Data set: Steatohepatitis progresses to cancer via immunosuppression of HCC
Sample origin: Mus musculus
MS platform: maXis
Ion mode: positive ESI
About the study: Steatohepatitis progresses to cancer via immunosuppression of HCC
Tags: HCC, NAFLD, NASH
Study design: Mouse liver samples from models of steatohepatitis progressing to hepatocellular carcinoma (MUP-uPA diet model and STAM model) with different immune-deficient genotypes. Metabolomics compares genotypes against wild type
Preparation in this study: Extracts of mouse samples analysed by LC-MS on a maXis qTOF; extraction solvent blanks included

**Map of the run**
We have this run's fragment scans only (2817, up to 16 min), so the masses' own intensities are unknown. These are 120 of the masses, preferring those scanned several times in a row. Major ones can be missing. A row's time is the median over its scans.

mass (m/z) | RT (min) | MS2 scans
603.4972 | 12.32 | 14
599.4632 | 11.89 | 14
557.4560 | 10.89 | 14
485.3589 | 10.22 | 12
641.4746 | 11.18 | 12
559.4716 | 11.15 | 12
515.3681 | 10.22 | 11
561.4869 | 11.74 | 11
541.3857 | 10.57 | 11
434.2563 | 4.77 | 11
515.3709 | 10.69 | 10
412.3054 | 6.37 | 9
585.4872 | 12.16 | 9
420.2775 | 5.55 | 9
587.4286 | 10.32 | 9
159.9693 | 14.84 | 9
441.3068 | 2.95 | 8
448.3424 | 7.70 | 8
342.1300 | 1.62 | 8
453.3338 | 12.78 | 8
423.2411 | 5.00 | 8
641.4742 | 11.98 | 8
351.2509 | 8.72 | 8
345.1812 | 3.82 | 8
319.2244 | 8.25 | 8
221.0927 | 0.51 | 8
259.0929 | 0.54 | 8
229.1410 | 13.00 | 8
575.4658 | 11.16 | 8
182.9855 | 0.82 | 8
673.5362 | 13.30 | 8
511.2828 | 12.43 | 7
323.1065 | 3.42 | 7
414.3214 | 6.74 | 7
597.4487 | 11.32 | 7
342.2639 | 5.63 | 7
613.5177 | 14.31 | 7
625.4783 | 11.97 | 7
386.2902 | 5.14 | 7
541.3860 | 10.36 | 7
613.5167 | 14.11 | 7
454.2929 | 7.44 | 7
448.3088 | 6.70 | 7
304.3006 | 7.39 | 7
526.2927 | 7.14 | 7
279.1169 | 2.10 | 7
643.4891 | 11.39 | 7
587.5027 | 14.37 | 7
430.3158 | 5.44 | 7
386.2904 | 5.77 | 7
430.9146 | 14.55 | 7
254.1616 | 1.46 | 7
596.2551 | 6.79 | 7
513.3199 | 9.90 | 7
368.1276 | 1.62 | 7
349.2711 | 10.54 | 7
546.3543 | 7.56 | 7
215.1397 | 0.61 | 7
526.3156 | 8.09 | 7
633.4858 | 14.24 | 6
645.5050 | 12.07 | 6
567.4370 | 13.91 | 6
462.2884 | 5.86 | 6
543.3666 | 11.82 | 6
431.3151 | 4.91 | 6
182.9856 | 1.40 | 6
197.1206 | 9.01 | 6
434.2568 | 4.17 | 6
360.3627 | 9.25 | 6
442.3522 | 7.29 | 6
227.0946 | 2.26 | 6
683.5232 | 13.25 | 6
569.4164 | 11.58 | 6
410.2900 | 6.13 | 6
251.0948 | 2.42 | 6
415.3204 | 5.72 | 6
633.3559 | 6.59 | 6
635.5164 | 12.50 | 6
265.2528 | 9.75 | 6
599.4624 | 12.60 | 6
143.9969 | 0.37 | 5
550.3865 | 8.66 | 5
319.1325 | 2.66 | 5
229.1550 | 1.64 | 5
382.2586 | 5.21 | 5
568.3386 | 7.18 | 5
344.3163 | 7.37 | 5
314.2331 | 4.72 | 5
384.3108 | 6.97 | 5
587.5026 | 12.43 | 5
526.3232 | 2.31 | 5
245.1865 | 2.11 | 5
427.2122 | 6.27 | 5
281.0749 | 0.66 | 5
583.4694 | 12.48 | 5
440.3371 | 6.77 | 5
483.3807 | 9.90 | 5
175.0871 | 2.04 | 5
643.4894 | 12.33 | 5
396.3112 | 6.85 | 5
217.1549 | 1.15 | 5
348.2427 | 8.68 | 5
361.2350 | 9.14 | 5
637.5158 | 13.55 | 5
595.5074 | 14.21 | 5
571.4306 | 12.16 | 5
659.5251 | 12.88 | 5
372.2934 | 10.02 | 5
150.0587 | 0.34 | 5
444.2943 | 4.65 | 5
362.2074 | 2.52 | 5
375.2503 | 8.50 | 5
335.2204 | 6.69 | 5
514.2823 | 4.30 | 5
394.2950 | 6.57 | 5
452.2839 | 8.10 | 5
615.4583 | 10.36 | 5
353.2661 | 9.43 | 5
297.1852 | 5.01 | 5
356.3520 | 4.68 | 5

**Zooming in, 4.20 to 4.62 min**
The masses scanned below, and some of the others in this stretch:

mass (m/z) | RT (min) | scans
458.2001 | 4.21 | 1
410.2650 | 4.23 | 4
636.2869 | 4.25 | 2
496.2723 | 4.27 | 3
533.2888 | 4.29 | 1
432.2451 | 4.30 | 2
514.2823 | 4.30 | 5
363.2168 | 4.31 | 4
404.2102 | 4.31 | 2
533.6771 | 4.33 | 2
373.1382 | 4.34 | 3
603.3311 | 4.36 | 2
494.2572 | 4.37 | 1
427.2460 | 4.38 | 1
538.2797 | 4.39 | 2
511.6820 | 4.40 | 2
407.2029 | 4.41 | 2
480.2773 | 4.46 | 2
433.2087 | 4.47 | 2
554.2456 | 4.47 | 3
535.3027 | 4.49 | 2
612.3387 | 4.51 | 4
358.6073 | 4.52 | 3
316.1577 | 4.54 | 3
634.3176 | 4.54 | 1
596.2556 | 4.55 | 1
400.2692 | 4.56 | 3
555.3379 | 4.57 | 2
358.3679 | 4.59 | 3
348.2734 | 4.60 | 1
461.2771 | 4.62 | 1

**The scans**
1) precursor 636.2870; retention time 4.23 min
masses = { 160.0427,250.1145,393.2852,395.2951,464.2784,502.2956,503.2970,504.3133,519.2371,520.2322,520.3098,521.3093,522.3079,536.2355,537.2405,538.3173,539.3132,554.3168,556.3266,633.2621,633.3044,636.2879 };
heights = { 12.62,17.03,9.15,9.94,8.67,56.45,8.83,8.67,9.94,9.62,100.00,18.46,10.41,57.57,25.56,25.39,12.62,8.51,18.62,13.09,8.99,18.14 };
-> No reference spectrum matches. No formula scored well.

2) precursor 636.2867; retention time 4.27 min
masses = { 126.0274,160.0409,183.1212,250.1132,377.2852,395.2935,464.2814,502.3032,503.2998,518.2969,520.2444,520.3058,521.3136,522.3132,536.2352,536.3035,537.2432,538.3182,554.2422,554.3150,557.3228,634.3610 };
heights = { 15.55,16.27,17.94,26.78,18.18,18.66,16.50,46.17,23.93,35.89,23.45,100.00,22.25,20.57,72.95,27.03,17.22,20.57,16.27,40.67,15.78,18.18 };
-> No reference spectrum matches. No formula scored well.

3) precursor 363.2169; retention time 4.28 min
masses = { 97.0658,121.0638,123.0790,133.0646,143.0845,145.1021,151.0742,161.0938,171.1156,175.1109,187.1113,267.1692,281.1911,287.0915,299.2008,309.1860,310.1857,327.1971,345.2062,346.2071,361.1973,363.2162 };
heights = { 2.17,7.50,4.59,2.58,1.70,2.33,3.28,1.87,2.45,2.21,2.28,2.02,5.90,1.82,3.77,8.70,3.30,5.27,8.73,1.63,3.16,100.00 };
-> Ion C21H31O5+, likely [M+H]+ of C21H30O5; structure open. Estimated probability 0.92.
Possible structures for C21H30O5 [M+H]+ (probability): 18-hydroxycorticosterone, CC12CCC(=O)C=C1CCC1C2C(O)CC2(CO)C(C(=O)CO)CCC12 (24%); CC12CCC(=O)C=C1CCC1C2C(O)CC2(C)C(C(O)C(=O)O)CCC12 (12%); CC12CCC(=O)C=C1CCC1C3CCC(O)(C(=O)CO)C3(C)CCC12O (11%); Hydrocortisone, CC12CCC(=O)C=C1CCC1C2C(O)CC2(C)C1CCC2(O)C(=O)CO (9%); 6-Hydroxycorticosterone, CC12CCC(=O)C=C1C(O)CC1C2C(O)CC2(C)C(C(=O)CO)CCC12 (6%); not listed (38%)
Annotated peaks: 121.0638 = C8H9O+; 133.0646 = C9H9O+; 143.0845 = C11H11+; 145.1021 = C11H13+; 175.1109 = C12H15O+ loss of C9H16O4; 187.1113 = C13H15O+ loss of C8H16O4; 281.1911 = C20H25O+; 299.2008 = C20H27O2+ loss of CH2O2 + H2O; 309.1860 = C21H25O2+ loss of 3 H2O; 327.1971 = C21H27O3+ loss of 2 H2O; 345.2062 = C21H29O4+ loss of H2O; 363.2162 = precursor

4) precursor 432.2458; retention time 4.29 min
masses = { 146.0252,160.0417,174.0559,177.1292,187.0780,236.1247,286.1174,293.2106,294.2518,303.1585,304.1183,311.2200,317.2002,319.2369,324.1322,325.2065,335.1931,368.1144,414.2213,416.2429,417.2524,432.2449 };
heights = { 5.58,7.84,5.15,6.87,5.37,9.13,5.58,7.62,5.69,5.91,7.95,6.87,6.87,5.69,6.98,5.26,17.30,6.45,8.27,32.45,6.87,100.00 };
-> The ion is C21H35N3NaO5+. Another ion of the same compound would help confirm this.

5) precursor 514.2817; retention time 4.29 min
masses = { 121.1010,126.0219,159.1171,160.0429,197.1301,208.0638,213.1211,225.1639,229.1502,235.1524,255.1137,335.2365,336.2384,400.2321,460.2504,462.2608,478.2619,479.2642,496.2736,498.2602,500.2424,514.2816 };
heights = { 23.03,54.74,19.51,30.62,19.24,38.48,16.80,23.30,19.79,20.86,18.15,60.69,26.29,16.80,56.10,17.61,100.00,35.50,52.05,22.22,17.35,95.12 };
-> Ion C26H44NO7S+, likely [M+H]+ of C26H43NO7S; structure open. Estimated probability 0.83. Class: Steroids and steroid derivatives.
Possible structures for C26H43NO7S [M+H]+ (probability): 7-oxo-taurodeoxycholate, CC(CCC(=O)NCCS(=O)(=O)O)C1CCC2C3C(=O)CC4CC(O)CCC4(C)C3CC(O)C12C (16%); not listed (84%)
Annotated peaks: 121.1010 = C9H13+; 126.0219 = C2H8NO3S+; 159.1171 = C12H15+; 160.0429 = C6H10NO2S+; 208.0638 = C7H14NO4S+; 225.1639 = C17H21+; 235.1524 = C15H23S+; 335.2365 = C24H31O+; 460.2504 = C26H38NO4S+ loss of 3 H2O; 478.2619 = C26H40NO5S+ loss of 2 H2O; 496.2736 = C26H42NO6S+ loss of H2O; 514.2816 = precursor

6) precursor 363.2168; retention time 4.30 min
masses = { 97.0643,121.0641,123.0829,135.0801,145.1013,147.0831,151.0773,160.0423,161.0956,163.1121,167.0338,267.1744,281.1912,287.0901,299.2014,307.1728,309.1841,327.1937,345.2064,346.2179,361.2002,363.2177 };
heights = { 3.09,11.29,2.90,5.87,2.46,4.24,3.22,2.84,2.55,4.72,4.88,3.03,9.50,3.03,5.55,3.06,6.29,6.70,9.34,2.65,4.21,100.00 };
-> Ion C21H31O5+, likely [M+H]+ of C21H30O5; structure open. Estimated probability 0.90.
Possible structures for C21H30O5 [M+H]+ (probability): CC12CCC(=O)C=C1CCC1C2C(=O)CC2(C)C1CCC2(O)C(O)CO (20%); 18-hydroxycorticosterone, CC12CCC(=O)C=C1CCC1C2C(O)CC2(CO)C(C(=O)CO)CCC12 (15%); CC12CCC(=O)C=C1CCC1C2C(O)CC2(C)C(C(O)C(=O)O)CCC12 (5%); not listed (60%)
Annotated peaks: 97.0643 = C6H9O+; 121.0641 = C8H9O+; 135.0801 = C9H11O+; 145.1013 = C11H13+; 161.0956 = C11H13O+; 163.1121 = C11H15O+; 167.0338 = C8H7O4+ loss of C13H24O; 267.1744 = C19H23O+; 281.1912 = C20H25O+; 299.2014 = C20H27O2+ loss of CH2O2 + H2O; 309.1841 = C21H25O2+ loss of 3 H2O; 327.1937 = C21H27O3+ loss of 2 H2O; 345.2064 = C21H29O4+ loss of H2O; 363.2177 = precursor

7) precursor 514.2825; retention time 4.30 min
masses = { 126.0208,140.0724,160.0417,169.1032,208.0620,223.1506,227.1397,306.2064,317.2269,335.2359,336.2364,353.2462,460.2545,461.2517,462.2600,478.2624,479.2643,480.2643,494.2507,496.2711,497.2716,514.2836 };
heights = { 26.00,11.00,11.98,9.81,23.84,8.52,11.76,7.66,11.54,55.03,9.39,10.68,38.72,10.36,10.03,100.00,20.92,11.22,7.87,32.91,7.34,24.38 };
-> Ion C26H44NO7S+, likely [M+H]+ of C26H43NO7S; structure open. Estimated probability 0.82.
Possible structures for C26H43NO7S [M+H]+ (probability): 7-oxo-taurodeoxycholate, CC(CCC(=O)NCCS(=O)(=O)O)C1CCC2C3C(=O)CC4CC(O)CCC4(C)C3CC(O)C12C (38%); CC(CCC(=O)NCCS(=O)(=O)O)C1CCC2C3C(O)CC4CC(O)CCC4(C)C3CC(=O)C12C (5%); CC(CCC(=O)NCCS(=O)(=O)O)C1CCC2C3C(O)CC4CC(=O)CCC4(C)C3CC(O)C12C (3%); not listed (54%)
Annotated peaks: 223.1506 = C14H23S+; 306.2064 = C18H28NO3+; 317.2269 = C24H29+; 335.2359 = C24H31O+; 353.2462 = C24H33O2+; 478.2624 = C26H40NO5S+ loss of 2 H2O; 496.2711 = C26H42NO6S+ loss of H2O; 514.2836 = precursor

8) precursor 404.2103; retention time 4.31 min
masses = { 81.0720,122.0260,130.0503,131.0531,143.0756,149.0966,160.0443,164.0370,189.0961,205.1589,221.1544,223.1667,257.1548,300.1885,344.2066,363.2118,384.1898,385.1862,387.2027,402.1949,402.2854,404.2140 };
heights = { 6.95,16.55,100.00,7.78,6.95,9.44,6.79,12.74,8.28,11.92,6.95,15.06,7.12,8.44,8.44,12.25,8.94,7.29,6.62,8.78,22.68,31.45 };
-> Ion C19H34NO6S+, likely [M+H]+ of C19H33NO6S; structure open. Estimated probability 0.77.
Annotated peaks: 122.0260 = C3H8NO2S+; 130.0503 = C5H8NO3+; 149.0966 = C10H13O+; 164.0370 = C5H10NO3S+; 205.1589 = C14H21O+ loss of C5H13NO5S; 221.1544 = C14H21O2+ loss of C5H13NO4S; 257.1548 = C17H21O2+; 344.2066 = C17H30NO6+ loss of C2H4S; 404.2140 = precursor

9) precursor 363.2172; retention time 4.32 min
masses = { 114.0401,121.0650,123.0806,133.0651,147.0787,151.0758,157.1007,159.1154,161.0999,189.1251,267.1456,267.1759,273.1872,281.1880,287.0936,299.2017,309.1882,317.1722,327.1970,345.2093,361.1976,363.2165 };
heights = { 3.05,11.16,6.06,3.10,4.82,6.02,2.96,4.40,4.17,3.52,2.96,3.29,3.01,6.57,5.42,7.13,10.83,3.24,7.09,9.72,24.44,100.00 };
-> The ion is C21H31O5+.

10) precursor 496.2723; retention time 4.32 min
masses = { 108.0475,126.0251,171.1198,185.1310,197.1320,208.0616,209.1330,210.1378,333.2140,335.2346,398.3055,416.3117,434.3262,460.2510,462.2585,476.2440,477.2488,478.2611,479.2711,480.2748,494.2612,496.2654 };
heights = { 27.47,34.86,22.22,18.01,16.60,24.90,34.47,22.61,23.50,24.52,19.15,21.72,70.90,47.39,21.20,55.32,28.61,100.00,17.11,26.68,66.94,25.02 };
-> Elutes with scan 5, and together they fit one molecule, C26H43NO7S, as [M+H]+ there and [M+H-H2O]+ here. The ion is then C26H42NO6S+.

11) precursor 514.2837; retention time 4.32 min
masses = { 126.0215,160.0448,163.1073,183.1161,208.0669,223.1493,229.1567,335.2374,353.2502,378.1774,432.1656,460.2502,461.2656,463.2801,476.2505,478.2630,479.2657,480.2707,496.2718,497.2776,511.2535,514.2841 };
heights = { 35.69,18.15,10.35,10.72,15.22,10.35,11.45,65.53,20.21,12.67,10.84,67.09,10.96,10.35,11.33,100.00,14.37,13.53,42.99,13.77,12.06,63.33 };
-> Ion C26H44NO7S+, likely [M+H]+ of C26H43NO7S; structure open. Estimated probability 0.83.
Possible structures for C26H43NO7S [M+H]+ (probability): 7-oxo-taurodeoxycholate, CC(CCC(=O)NCCS(=O)(=O)O)C1CCC2C3C(=O)CC4CC(O)CCC4(C)C3CC(O)C12C (38%); CC(CCC(=O)NCCS(=O)(=O)O)C1CCC2C3C(O)CC4CC(O)CCC4(C)C3CC(=O)C12C (3%); not listed (59%)
Annotated peaks: 126.0215 = C2H8NO3S+; 183.1161 = C14H15+; 223.1493 = C17H19+; 335.2374 = C24H31O+; 353.2502 = C21H37O2S+ loss of C5H7NO5; 460.2502 = C26H38NO4S+ loss of 3 H2O; 478.2630 = C26H40NO5S+ loss of 2 H2O; 496.2718 = C26H42NO6S+ loss of H2O; 514.2841 = precursor

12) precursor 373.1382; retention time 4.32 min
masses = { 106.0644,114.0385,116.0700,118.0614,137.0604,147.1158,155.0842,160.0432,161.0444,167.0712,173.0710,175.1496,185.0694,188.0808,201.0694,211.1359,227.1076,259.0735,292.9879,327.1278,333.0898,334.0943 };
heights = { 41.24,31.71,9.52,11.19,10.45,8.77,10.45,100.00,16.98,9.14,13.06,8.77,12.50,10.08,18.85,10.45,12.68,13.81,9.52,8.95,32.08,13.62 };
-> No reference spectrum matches. No formula scored well. By mass alone: 167.0712 C9H11O3+, 137.0604 C8H9O2+, 116.0700 C5H10NO2+, 106.0644 C7H8N+.

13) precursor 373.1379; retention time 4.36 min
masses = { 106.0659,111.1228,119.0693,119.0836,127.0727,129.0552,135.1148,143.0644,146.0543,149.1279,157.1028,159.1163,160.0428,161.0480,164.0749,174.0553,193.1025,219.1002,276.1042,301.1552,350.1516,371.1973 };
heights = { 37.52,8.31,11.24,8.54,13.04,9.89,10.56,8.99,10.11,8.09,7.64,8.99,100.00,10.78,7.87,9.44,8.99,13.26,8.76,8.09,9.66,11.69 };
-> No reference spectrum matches. No formula scored well. By mass alone: 159.1163 C12H15+, 149.1279 C6H17N2O2+, 129.0552 C6H9O3+, 119.0693 C5H11O3+, 106.0659 C7H8N+.

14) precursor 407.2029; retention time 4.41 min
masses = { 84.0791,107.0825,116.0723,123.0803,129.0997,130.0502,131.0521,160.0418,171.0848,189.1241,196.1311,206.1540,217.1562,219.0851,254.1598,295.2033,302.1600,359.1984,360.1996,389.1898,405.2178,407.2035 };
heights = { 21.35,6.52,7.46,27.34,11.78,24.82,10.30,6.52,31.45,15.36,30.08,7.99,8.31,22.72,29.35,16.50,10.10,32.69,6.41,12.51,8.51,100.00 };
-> Ion C18H35N2O4S2+, likely [M+H]+ of C18H34N2O4S2; structure open. A better scan would help confirm this. Estimated probability 0.83.
Possible structures for C18H34N2O4S2 [M+H]+ (probability): CSCCC(CCCCC(=O)NCCCCC(NC(C)=O)C(=O)O)SC (in silico) (10%); not listed (90%)
Annotated peaks: 107.0825 = C3H11N2O2+; 123.0803 = C8H11O+; 130.0502 = C5H8NO3+; 160.0418 = C6H10NO2S+; 171.0848 = C9H15OS+; 189.1241 = C8H17N2O3+; 206.1540 = C13H20NO+; 219.0851 = C13H15OS+; 302.1600 = C15H28NOS2+ loss of C3H7NO3; 359.1984 = C17H31N2O4S+ loss of CH4S; 407.2035 = precursor

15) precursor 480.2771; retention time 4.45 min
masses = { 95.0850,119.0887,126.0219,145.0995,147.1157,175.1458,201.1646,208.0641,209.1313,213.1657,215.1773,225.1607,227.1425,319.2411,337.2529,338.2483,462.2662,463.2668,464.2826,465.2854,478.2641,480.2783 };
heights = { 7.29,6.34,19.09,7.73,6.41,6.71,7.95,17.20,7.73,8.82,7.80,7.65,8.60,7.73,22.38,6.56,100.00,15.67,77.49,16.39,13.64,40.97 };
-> Tentatively Taurocholic acid, CC(CCC(=O)NCCS(=O)(=O)O)C1CCC2C3C(O)CC4CC(O)CCC4(C)C3CC(O)C12C or a related isomer (C26H45NO7S, [M+H-2H2O]+). Estimated probability 0.65.
Annotated peaks: 95.0850 = C7H11+; 119.0887 = C6H15S+; 126.0219 = C2H8NO3S+; 201.1646 = C15H21+; 208.0641 = C7H14NO4S+; 209.1313 = C16H17+; 227.1425 = C16H19O+; 319.2411 = C24H31+; 337.2529 = C24H33O+; 338.2483 = C23H32NO+; 462.2662 = C26H40NO4S+ loss of H2O; 480.2783 = precursor

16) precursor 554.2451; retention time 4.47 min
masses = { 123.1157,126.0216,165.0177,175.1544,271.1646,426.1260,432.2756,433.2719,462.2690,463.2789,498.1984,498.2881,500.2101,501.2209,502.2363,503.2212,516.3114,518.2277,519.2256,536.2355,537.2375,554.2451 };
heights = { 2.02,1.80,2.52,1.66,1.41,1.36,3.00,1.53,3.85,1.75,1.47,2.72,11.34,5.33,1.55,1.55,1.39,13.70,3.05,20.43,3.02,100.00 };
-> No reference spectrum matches. No formula scored well. Mass differences fit H2O to 536.2355.

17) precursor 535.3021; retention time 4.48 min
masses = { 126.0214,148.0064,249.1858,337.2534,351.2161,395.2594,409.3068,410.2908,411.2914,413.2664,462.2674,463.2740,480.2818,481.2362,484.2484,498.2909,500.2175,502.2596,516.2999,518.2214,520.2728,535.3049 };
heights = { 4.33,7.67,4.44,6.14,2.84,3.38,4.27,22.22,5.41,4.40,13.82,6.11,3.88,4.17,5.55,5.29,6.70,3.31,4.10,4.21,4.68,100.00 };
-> Tentative composition C25H47N2O8S+. A better scan would help confirm this. Estimated probability 0.71.
Possible structures for C25H46N2O8S [M+H]+ (probability): C[N+](C)(C)CC(CC(=O)[O-])OC(=O)CCCCCCCC=CCCCCCC(=O)NCCS(=O)(=O)O (in silico) (13%); not listed (87%)
Annotated peaks: 126.0214 = C2H8NO3S+; 148.0064 = C4H6NO3S+; 249.1858 = C16H25O2+; 351.2161 = C20H31O5+; 409.3068 = C23H41N2O4+ loss of C2H6O4S; 410.2908 = C23H40NO5+ loss of C2H7NO3S; 463.2740 = C23H43O7S+ loss of C2H4N2O; 484.2484 = C25H40O7S+•; 502.2596 = C25H42O8S+•; 535.3049 = precursor

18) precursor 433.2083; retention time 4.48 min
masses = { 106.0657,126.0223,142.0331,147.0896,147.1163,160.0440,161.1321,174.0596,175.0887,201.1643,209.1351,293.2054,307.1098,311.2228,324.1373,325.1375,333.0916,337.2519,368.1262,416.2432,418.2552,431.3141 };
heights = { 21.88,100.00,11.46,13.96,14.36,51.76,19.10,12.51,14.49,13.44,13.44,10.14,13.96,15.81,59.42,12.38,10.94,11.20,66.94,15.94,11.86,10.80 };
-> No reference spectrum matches. No formula scored well. By mass alone: 161.1321 C12H17+, 147.1163 C11H15+, 106.0657 C7H8N+.

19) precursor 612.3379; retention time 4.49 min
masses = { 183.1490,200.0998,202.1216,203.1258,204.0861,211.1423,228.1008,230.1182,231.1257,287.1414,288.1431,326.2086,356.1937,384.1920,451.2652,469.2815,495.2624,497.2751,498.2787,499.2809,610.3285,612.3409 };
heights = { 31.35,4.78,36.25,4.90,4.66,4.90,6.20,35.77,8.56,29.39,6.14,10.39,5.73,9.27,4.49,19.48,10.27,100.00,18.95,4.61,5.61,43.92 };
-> Ion C32H46N5O7+, likely [M+H]+ of C32H45N5O7; structure open. Estimated probability 0.91.
Annotated peaks: 183.1490 = C10H19N2O+; 204.0861 = C8H14NO5+; 230.1182 = C14H16NO2+; 326.2086 = C16H28N3O4+; 356.1937 = C15H26N5O5+; 384.1920 = C21H26N3O4+; 469.2815 = C26H37N4O4+ loss of C6H9NO3; 497.2751 = C27H37N4O5+ loss of C5H9NO2; 612.3409 = precursor

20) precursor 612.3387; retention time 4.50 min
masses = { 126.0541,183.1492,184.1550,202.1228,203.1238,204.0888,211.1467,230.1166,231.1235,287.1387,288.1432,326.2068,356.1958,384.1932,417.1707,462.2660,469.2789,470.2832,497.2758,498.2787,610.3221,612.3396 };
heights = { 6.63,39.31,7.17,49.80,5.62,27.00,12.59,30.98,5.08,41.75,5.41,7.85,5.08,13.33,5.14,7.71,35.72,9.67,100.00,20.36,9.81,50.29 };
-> Ion C32H46N5O7+, likely [M+H]+ of C32H45N5O7; structure open. Estimated probability 0.92.
Annotated peaks: 126.0541 = C6H8NO2+; 183.1492 = C10H19N2O+; 202.1228 = C13H16NO+; 204.0888 = C9H10N5O+; 230.1166 = C14H16NO2+; 287.1387 = C16H19N2O3+; 326.2068 = C16H28N3O4+; 356.1958 = C20H26N3O3+; 469.2789 = C26H37N4O4+ loss of C6H9NO3; 497.2758 = C27H37N4O5+ loss of C5H9NO2; 612.3396 = precursor

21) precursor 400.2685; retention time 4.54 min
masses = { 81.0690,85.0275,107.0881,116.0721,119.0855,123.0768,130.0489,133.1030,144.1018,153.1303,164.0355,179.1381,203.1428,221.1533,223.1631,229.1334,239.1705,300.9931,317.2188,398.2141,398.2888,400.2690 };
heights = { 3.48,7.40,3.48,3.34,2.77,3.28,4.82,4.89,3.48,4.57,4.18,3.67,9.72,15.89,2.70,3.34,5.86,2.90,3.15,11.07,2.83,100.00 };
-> Lipid: CAR 14:2;O2 (C21H37NO6, [M+H]+).
Annotated peaks: 81.0690 = C6H9+; 85.0275 = C4H5O2+; 119.0855 = C9H11+; 130.0489 = C5H8NO3+; 144.1018 = C7H14NO2+; 203.1428 = C14H19O+; 221.1533 = C14H21O2+ loss of C7H17NO4; 400.2690 = precursor

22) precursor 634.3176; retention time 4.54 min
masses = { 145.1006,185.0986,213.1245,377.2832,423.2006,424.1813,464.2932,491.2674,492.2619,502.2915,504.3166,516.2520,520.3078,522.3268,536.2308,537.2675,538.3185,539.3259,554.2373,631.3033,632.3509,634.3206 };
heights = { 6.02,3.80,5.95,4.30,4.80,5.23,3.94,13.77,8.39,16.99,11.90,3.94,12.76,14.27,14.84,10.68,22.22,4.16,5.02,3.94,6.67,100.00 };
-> Elutes with scan 19, and together they fit one molecule, C32H45N5O7, as [M+H]+ there and [M+Na]+ here. That would make the ion C32H45N5NaO7+.
Annotated peaks: 145.1006 = C11H13+; 516.2520 = C30H34N3O5+; 539.3259 = C30H43N4O5+ loss of C2H2NNaO2; 634.3206 = precursor

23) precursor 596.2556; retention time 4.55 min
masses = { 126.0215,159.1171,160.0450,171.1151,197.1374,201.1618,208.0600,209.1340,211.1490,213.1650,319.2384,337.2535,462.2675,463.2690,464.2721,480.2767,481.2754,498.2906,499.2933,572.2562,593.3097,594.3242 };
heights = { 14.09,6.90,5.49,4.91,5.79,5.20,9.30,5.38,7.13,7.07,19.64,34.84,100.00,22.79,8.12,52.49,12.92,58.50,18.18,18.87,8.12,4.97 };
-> Tentatively 3-Sulfocholyltaurine, CC(CCC(=O)NCCS(=O)(=O)O)C1CCC2C3C(O)CC4CC(OS(=O)(=O)O)CCC4(C)C3CC(O)C12C or a related isomer (C26H45NO10S2, [M+H]+). Estimated probability 0.52. Class: Steroids and steroid derivatives.
Possible structures for C26H45NO10S2 [M+H]+ (probability): 3-Sulfocholyltaurine, CC(CCC(=O)NCCS(=O)(=O)O)C1CCC2C3C(O)CC4CC(OS(=O)(=O)O)CCC4(C)C3CC(O)C12C (32%); CC(CCC(=O)NCCS(=O)(=O)O)C1CCC2C3C(OS(=O)(=O)O)CC4CC(O)CCC4(C)C3CC(O)C12C (7%); CC(CCC(=O)NCCS(=O)(=O)O)C1CCC2C3C(OS(=O)(=O)O)C(O)C4CC(O)CCC4(C)C3CCC12C (3%); not listed (58%)
Annotated peaks: 126.0215 = C2H8NO3S+; 159.1171 = C12H15+; 208.0600 = C10H10NO4+; 211.1490 = C16H19+; 213.1650 = C16H21+; 337.2535 = C24H33O+; 462.2675 = C22H40NO9+ loss of C4H6OS2; 498.2906 = C26H44NO6S+ loss of H2O4S

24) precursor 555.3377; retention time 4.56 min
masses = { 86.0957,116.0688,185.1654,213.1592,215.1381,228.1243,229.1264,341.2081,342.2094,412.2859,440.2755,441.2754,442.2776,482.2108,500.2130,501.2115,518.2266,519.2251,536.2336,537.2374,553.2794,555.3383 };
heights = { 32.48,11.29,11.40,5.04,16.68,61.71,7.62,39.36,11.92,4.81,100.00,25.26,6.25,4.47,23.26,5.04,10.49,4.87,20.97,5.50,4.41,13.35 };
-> Ion C27H47N4O8+, likely [M+H]+ of C27H46N4O8; structure open. Estimated probability 0.92.
Annotated peaks: 86.0957 = C5H12N+; 185.1654 = C10H21N2O+; 213.1592 = C11H21N2O2+; 215.1381 = C10H19N2O3+; 228.1243 = C11H18NO4+; 341.2081 = C17H29N2O5+; 412.2859 = C26H38NO3+; 440.2755 = C22H38N3O6+ loss of C5H9NO2; 441.2754 = C26H37N2O4+; 555.3383 = precursor

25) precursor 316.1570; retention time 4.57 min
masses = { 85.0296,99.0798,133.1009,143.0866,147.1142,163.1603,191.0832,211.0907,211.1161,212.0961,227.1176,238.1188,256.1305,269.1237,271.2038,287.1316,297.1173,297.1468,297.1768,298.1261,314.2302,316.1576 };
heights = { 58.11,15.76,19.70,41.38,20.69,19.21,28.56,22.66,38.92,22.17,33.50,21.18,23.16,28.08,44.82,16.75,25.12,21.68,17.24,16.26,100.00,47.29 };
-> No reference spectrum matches. No formula scored well. By mass alone: 133.1009 C10H13+.

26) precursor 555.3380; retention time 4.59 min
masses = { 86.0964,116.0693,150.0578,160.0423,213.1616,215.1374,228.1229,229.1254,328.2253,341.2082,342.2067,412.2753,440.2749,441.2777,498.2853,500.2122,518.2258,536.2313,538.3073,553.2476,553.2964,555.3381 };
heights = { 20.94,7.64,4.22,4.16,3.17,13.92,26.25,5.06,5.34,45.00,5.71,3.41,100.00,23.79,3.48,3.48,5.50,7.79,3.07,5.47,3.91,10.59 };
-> Ion C27H47N4O8+, likely [M+H]+ of C27H46N4O8; structure open. Estimated probability 0.93. Class: Carboxylic acids and derivatives.
Annotated peaks: 86.0964 = C5H12N+; 228.1229 = C11H18NO4+; 341.2082 = C17H29N2O5+; 440.2749 = C22H38N3O6+ loss of C5H9NO2; 555.3381 = precursor

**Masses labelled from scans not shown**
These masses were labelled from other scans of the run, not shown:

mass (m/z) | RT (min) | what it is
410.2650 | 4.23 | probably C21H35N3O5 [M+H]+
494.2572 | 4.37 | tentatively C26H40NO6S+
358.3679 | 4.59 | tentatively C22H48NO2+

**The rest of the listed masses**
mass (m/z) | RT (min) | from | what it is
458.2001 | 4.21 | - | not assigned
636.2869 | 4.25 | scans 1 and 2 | not assigned
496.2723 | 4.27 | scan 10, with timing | probably [M+H-H2O]+ of the molecule that gives 514.2823 (C26H43NO7S)
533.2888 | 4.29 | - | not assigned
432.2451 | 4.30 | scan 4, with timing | probably [M+Na]+ of the molecule that gives 410.2650 (C21H35N3O5)
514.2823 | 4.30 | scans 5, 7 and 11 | probably C26H43NO7S [M+H]+
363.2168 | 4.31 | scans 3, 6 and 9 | probably C21H30O5 [M+H]+
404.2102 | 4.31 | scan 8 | probably C19H33NO6S [M+H]+
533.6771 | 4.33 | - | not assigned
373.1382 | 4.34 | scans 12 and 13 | not assigned
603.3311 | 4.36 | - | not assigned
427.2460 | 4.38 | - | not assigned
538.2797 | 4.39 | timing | probably [M+Na]+ of the molecule that gives 480.2773 (tentatively Taurocholic acid or an isomer)
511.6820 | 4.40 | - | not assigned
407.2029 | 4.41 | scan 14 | probably C18H34N2O4S2 [M+H]+
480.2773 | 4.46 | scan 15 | tentatively Taurocholic acid or an isomer, C26H45NO7S [M+H-2H2O]+
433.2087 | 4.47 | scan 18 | not assigned
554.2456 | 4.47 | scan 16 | not assigned
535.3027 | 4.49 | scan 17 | tentatively C25H47N2O8S+
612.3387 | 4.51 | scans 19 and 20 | probably C32H45N5O7 [M+H]+
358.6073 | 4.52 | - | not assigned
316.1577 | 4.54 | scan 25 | not assigned
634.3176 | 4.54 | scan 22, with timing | probably [M+Na]+ of the molecule that gives 612.3387 (C32H45N5O7)
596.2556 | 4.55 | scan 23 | tentatively 3-Sulfocholyltaurine or an isomer, C26H45NO10S2 [M+H]+
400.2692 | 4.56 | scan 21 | CAR 14:2;O2, C21H37NO6 [M+H]+
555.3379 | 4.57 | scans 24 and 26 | probably C27H46N4O8 [M+H]+
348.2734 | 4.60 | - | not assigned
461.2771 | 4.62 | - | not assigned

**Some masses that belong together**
- At 4.23 min, 2 masses probably come from one molecule, C21H35N3O5: 410.2650 [M+H]+ and 432.2451 [M+Na]+.
- At 4.30 min, 2 masses probably come from one molecule, C26H43NO7S: 514.2823 [M+H]+ and 496.2723 [M+H-H2O]+.
- At 4.46 min, 2 masses probably come from one molecule, tentatively Taurocholic acid or an isomer (C26H45NO7S): 480.2773 [M+H-2H2O]+ and 538.2797 [M+Na]+.
- At 4.51 min, 2 masses probably come from one molecule, C32H45N5O7: 612.3387 [M+H]+ and 634.3176 [M+Na]+.